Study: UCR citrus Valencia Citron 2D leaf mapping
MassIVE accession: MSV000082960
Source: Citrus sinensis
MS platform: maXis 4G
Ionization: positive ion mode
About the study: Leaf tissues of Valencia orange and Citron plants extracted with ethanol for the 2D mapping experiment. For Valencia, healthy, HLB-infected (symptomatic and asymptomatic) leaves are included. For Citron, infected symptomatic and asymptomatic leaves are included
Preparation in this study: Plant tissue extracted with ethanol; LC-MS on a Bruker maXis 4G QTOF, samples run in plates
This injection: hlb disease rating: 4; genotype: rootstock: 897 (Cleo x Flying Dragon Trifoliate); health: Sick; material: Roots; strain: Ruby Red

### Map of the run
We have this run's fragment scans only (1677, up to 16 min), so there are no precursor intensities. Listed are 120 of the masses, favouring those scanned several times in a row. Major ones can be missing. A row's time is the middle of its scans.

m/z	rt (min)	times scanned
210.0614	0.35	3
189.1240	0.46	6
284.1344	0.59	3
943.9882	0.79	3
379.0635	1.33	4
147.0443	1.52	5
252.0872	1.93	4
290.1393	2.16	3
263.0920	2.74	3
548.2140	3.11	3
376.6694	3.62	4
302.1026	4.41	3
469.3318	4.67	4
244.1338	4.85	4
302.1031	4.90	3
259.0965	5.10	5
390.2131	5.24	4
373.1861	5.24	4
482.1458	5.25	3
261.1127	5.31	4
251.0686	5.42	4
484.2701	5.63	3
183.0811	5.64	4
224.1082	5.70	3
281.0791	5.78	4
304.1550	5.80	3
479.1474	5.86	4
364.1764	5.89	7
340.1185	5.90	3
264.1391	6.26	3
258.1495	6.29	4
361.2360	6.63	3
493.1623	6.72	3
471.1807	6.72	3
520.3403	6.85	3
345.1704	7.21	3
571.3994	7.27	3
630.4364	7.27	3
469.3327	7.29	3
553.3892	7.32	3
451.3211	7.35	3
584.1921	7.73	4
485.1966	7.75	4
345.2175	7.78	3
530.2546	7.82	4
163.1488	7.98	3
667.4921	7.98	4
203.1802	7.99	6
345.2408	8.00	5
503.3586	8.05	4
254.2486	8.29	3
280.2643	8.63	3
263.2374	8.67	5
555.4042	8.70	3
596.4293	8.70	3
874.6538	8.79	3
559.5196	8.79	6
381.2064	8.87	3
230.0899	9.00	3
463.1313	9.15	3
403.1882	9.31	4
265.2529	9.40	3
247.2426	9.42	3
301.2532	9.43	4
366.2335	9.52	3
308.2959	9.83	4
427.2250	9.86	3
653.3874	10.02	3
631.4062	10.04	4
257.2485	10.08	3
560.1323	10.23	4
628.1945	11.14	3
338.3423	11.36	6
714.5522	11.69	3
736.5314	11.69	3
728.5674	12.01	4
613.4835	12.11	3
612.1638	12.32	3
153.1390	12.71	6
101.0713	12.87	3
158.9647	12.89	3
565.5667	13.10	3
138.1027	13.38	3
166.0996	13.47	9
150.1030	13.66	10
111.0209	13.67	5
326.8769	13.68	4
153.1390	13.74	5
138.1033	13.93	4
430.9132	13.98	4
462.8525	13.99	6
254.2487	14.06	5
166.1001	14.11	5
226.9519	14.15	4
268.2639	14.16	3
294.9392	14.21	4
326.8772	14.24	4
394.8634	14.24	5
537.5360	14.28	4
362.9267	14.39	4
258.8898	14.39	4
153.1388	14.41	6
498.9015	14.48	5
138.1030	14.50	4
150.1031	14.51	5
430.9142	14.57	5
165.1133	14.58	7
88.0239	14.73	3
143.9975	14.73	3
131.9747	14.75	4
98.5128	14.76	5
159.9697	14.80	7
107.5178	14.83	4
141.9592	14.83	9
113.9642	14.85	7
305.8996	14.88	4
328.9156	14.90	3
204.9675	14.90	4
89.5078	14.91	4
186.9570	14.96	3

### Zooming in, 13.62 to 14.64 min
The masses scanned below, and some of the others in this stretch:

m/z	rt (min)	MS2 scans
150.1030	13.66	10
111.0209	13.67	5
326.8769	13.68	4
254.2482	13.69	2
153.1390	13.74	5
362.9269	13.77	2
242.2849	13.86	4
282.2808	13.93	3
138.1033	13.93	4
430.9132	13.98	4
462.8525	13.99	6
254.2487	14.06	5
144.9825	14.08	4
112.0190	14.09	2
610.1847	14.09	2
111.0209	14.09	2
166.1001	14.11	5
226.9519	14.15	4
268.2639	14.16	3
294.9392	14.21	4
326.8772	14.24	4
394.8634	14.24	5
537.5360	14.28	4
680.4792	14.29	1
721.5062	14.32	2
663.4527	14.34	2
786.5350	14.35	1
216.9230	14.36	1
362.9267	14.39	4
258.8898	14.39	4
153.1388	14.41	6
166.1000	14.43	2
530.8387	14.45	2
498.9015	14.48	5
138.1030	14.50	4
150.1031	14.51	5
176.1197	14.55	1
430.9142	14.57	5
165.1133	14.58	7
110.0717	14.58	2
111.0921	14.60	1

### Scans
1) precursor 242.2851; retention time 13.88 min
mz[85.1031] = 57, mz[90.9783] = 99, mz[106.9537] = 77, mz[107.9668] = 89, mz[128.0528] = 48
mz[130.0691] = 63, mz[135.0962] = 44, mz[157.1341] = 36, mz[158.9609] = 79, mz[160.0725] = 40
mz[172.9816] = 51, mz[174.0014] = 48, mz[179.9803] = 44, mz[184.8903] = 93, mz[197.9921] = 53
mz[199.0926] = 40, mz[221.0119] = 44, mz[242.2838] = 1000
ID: Tentative composition C16H36N+. This scan alone may not settle the call.

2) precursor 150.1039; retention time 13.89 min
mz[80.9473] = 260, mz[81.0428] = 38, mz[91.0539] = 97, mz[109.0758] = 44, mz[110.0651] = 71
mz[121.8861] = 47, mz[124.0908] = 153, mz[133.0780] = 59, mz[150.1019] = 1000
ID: Tentative composition C8H12N3+. This scan alone may not settle the call.

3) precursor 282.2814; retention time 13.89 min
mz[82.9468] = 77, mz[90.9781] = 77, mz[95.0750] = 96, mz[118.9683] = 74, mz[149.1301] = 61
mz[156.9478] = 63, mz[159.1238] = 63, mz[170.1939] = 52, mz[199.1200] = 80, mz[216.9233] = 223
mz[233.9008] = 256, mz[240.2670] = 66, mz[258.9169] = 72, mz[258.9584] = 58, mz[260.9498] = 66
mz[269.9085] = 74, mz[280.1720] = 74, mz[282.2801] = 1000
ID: Tentative composition C18H36NO+. This scan alone may not settle the call.

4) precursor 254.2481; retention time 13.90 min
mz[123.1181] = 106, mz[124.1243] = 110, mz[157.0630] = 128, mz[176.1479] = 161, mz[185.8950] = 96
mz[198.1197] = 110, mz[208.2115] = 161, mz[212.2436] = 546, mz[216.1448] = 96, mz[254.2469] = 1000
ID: Tentative composition C16H32NO+. This scan alone may not settle the call.

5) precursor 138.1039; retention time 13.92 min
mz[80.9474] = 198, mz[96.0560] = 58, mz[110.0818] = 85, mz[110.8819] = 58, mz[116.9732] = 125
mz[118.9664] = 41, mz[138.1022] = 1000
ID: Tentative composition C7H12N3+. This scan alone may not settle the call.

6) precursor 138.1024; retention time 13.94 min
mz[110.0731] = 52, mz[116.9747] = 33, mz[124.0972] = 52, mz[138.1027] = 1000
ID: Likely formula C7H11N3 ([M+H]+, ion C7H12N3+).

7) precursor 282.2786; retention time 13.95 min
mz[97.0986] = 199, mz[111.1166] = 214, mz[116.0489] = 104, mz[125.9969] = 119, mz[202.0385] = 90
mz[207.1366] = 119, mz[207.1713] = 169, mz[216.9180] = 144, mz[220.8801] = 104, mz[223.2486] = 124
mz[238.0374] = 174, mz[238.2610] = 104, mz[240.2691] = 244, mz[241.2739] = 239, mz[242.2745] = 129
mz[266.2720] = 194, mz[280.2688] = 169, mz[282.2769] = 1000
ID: Tentative composition C18H36NO+.

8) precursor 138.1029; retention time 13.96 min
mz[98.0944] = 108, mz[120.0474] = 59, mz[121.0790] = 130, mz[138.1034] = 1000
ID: Tentative composition C7H12N3+.

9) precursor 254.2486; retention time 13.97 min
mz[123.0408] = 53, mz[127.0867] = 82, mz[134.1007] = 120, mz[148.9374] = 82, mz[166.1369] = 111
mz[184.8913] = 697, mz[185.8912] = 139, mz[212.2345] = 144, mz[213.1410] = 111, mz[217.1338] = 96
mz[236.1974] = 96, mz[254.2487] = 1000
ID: Tentative composition C16H32NO+. This scan alone may not settle the call.

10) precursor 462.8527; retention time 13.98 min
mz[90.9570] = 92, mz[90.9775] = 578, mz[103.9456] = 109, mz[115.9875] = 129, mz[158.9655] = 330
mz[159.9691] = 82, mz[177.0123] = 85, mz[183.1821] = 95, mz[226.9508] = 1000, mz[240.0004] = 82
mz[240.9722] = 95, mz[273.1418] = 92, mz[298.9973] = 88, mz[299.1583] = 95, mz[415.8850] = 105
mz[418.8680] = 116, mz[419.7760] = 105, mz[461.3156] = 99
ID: Likely inorganic or metal-containing ion. This scan alone may not settle the call.

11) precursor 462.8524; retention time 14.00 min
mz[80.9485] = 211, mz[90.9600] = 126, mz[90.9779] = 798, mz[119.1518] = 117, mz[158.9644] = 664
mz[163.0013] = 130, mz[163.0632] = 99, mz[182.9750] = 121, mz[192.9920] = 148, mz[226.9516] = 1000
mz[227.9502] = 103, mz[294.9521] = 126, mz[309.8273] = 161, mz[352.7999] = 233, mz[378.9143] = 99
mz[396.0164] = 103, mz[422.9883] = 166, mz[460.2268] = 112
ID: Likely inorganic or metal-containing ion. This scan alone may not settle the call.

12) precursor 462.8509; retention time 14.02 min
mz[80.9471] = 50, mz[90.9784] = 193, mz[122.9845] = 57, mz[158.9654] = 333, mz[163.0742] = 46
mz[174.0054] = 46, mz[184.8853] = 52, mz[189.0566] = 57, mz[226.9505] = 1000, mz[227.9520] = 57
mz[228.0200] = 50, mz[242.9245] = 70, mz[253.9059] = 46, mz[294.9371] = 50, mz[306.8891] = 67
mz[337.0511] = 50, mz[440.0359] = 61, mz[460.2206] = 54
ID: Likely inorganic or metal-containing ion.

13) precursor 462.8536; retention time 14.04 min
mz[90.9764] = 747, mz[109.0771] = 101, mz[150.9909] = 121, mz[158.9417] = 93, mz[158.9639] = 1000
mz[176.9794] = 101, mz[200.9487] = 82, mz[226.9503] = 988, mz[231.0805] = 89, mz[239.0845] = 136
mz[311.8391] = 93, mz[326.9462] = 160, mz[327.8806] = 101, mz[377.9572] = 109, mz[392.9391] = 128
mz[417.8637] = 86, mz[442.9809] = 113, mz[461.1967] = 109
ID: Likely inorganic or metal-containing ion. This scan alone may not settle the call.

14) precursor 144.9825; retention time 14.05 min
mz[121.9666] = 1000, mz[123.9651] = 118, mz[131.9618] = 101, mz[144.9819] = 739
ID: Likely inorganic or metal-containing ion. This scan alone may not settle the call.

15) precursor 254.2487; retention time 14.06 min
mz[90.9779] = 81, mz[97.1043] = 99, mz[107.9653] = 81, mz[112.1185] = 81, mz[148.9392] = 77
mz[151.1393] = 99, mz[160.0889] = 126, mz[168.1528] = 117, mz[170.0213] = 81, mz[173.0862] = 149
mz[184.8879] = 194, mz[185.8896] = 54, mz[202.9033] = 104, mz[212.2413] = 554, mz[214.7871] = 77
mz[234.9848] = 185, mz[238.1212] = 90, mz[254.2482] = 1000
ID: Tentative composition C16H32NO+. This scan alone may not settle the call. Much of the strong signal is not assigned to this ion.

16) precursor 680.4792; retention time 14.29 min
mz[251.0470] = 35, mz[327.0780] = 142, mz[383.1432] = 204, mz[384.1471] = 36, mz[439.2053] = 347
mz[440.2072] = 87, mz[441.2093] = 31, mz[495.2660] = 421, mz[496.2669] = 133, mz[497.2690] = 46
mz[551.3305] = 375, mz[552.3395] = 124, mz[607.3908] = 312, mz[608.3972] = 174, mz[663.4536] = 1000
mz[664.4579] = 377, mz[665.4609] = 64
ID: Likely Tris(2,4-di-tert-butylphenyl)phosphate, CC(C)(C)c1ccc(OP(=O)(Oc2ccc(C(C)(C)C)cc2C(C)(C)C)Oc2ccc(C(C)(C)C)cc2C(C)(C)C)c(C(C)(C)C)c1 (C42H63O4P, [M+NH4]+).
Chance of each structure for C42H63O4P [M+NH4]+: Tris(2,4-di-tert-butylphenyl)phosphate, CC(C)(C)c1ccc(OP(=O)(Oc2ccc(C(C)(C)C)cc2C(C)(C)C)Oc2ccc(C(C)(C)C)cc2C(C)(C)C)c(C(C)(C)C)c1 (0.78) | none of these (0.22)
Assigned peaks: 663.4536 = C42H64O4P+ (NH3 lost) | 607.3908 = C38H56O4P+ (C4H11N lost) | 551.3305 = C34H48O4P+ | 495.2660 = C30H40O4P+ | 439.2053 = C26H32O4P+ | 383.1432 = C22H24O4P+

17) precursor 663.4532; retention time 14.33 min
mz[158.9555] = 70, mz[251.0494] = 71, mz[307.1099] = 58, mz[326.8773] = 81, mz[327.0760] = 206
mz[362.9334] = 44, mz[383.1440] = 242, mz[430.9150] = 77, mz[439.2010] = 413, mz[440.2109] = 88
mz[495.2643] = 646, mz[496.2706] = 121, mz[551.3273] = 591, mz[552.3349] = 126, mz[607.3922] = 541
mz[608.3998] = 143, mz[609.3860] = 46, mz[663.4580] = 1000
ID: Comes out with scan 16, and the two masses fit one molecule, C42H63O4P, as [M+NH4]+ there and [M+H]+ here. Tentative: Tris(2,4-di-tert-butylphenyl)phosphate (C42H63O4P, [M+H]+), CC(C)(C)c1ccc(OP(=O)(Oc2ccc(C(C)(C)C)cc2C(C)(C)C)Oc2ccc(C(C)(C)C)cc2C(C)(C)C)c(C(C)(C)C)c1, or a close isomer.
Assigned peaks: 663.4580 = precursor | 607.3922 = C38H56O4P+ (C4H8 lost) | 551.3273 = C34H48O4P+ | 495.2643 = C30H40O4P+ | 439.2010 = C26H32O4P+ | 327.0760 = C18H16O4P+

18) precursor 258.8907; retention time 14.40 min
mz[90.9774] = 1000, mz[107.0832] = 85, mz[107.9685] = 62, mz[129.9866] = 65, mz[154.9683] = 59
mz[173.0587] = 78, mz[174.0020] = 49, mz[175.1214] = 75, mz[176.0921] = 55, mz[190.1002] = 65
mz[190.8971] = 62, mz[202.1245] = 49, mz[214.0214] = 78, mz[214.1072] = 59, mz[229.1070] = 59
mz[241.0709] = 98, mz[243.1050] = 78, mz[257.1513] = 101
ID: Reads as salt cluster ion (CH5O4Cl2Na3K+). This scan alone may not settle the call.

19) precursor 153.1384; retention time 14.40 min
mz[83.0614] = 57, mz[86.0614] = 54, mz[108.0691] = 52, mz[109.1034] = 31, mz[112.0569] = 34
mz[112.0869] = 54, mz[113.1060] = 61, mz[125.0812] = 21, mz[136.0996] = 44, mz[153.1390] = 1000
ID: Tentative composition C9H17N2+.

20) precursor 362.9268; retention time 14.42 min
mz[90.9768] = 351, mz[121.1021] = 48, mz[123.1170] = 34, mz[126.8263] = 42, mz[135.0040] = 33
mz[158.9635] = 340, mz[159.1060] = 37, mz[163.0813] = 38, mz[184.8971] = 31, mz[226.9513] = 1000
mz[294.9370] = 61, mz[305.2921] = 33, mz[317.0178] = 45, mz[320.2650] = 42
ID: Likely salt cluster ion.

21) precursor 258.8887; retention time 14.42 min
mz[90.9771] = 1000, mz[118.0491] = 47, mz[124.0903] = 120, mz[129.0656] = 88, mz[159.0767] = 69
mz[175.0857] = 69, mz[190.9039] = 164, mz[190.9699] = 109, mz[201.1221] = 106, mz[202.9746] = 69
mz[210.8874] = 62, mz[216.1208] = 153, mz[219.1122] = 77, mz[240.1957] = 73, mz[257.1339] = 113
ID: Reads as salt cluster ion (CH5O4Cl2Na3K+). This scan alone may not settle the call.

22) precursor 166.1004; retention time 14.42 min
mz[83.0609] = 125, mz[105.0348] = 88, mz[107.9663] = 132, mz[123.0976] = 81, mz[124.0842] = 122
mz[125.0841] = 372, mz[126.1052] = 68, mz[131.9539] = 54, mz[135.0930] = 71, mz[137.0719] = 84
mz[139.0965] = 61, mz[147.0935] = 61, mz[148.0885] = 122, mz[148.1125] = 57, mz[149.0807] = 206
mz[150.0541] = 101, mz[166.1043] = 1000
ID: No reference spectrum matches. No confident formula.

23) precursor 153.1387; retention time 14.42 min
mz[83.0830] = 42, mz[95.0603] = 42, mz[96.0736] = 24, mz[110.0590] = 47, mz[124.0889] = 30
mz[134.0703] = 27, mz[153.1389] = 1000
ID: Tentative composition C9H17N2+. This scan alone may not settle the call.

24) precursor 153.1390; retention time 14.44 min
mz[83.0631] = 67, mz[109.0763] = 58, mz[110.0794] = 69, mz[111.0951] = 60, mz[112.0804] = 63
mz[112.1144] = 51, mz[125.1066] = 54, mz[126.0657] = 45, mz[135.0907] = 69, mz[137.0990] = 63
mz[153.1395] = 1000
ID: Composition C9H17N2+; not identified further. This scan alone may not settle the call.

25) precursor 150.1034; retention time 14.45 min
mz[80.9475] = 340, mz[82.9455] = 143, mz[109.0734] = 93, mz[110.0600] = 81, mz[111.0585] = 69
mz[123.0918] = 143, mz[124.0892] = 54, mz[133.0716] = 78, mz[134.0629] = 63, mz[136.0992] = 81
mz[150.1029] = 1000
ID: Tentative composition C8H12N3+. This scan alone may not settle the call.

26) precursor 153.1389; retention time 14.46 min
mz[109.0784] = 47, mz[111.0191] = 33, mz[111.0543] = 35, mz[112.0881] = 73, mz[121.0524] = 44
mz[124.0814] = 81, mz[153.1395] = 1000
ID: Tentative composition C9H17N2+. This scan alone may not settle the call.

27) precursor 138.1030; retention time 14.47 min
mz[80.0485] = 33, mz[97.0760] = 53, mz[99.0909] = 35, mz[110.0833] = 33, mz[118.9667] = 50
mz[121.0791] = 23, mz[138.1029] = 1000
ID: Composition C7H12N3+; not identified further.
Assigned peaks: 138.1029 = precursor | 99.0909 = C5H11N2+ (C2HN lost) | 97.0760 = C5H9N2+ (C2H3N lost) | 80.0485 = C5H6N+ (C2H6N2 lost)

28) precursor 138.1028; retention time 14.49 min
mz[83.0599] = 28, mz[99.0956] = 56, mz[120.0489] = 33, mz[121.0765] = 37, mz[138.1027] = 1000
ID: Likely formula C7H11N3 ([M+H]+, ion C7H12N3+).

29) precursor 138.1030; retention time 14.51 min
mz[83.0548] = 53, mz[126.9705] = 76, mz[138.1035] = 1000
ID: Composition C7H12N3+; not identified further. This scan alone may not settle the call.

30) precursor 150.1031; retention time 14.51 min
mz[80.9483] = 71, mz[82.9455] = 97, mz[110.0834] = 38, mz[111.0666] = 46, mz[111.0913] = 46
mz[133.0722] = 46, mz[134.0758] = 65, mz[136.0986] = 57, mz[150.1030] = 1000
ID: Tentative composition C8H12N3+.

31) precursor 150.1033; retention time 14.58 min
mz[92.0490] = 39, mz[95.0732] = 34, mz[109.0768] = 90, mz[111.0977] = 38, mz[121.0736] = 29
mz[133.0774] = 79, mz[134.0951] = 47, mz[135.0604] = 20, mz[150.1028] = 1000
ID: Tentative composition C8H12N3+.
Assigned peaks: 150.1028 = precursor | 133.0774 = C8H9N2+ (NH3 lost) | 109.0768 = C6H9N2+ (C2H3N lost) | 92.0490 = C6H6N+ (C2H6N2 lost)

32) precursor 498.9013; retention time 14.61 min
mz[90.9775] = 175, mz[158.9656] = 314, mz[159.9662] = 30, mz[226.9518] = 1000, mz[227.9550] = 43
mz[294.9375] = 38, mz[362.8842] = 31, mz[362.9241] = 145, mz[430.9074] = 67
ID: Likely salt cluster ion.

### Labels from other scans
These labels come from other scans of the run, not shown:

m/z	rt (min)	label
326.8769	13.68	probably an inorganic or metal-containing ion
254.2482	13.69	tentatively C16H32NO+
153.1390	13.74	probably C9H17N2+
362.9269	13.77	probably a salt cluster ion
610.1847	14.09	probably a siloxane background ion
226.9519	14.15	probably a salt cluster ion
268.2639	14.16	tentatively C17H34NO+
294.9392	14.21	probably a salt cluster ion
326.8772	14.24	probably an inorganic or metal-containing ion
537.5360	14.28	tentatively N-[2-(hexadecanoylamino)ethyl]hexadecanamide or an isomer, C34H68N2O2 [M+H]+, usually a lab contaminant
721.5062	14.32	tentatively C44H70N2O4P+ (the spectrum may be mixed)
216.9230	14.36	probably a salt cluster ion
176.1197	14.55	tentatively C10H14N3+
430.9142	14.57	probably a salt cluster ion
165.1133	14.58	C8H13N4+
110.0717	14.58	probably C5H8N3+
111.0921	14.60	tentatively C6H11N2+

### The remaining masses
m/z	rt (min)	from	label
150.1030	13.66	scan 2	tentatively C8H12N3+
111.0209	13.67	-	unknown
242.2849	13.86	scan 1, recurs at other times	tentatively C16H36N+ (perhaps background, or a peak's tail)
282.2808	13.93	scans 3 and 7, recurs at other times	tentatively C18H36NO+ (perhaps background, or a peak's tail)
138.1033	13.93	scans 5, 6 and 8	probably C7H11N3 [M+H]+
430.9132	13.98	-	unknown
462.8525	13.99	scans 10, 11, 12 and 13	probably an inorganic or metal-containing ion
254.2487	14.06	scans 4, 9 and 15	tentatively C16H32NO+
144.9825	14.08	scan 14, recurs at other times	probably an inorganic or metal-containing ion (perhaps background, or a peak's tail)
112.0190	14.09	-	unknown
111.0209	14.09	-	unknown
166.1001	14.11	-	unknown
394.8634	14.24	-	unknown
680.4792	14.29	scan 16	likely Tris(2,4-di-tert-butylphenyl)phosphate, C42H63O4P [M+NH4]+, usually a lab contaminant
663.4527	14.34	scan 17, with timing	probably [M+H]+ of the molecule that gives 680.4792 (likely Tris(2,4-di-tert-butylphenyl)phosphate), usually a lab contaminant
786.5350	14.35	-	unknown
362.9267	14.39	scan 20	probably a salt cluster ion
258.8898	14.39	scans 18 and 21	probably a salt cluster ion
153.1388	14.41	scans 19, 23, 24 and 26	tentatively C9H17N2+
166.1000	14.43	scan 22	unknown
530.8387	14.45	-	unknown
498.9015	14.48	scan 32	probably a salt cluster ion
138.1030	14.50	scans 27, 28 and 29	probably C7H11N3 [M+H]+
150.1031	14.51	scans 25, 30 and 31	tentatively C8H12N3+

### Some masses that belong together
- At 14.29 min, 2 masses probably come from one molecule, likely Tris(2,4-di-tert-butylphenyl)phosphate (C42H63O4P), usually a lab contaminant: 680.4792 [M+NH4]+ and 663.4527 [M+H]+.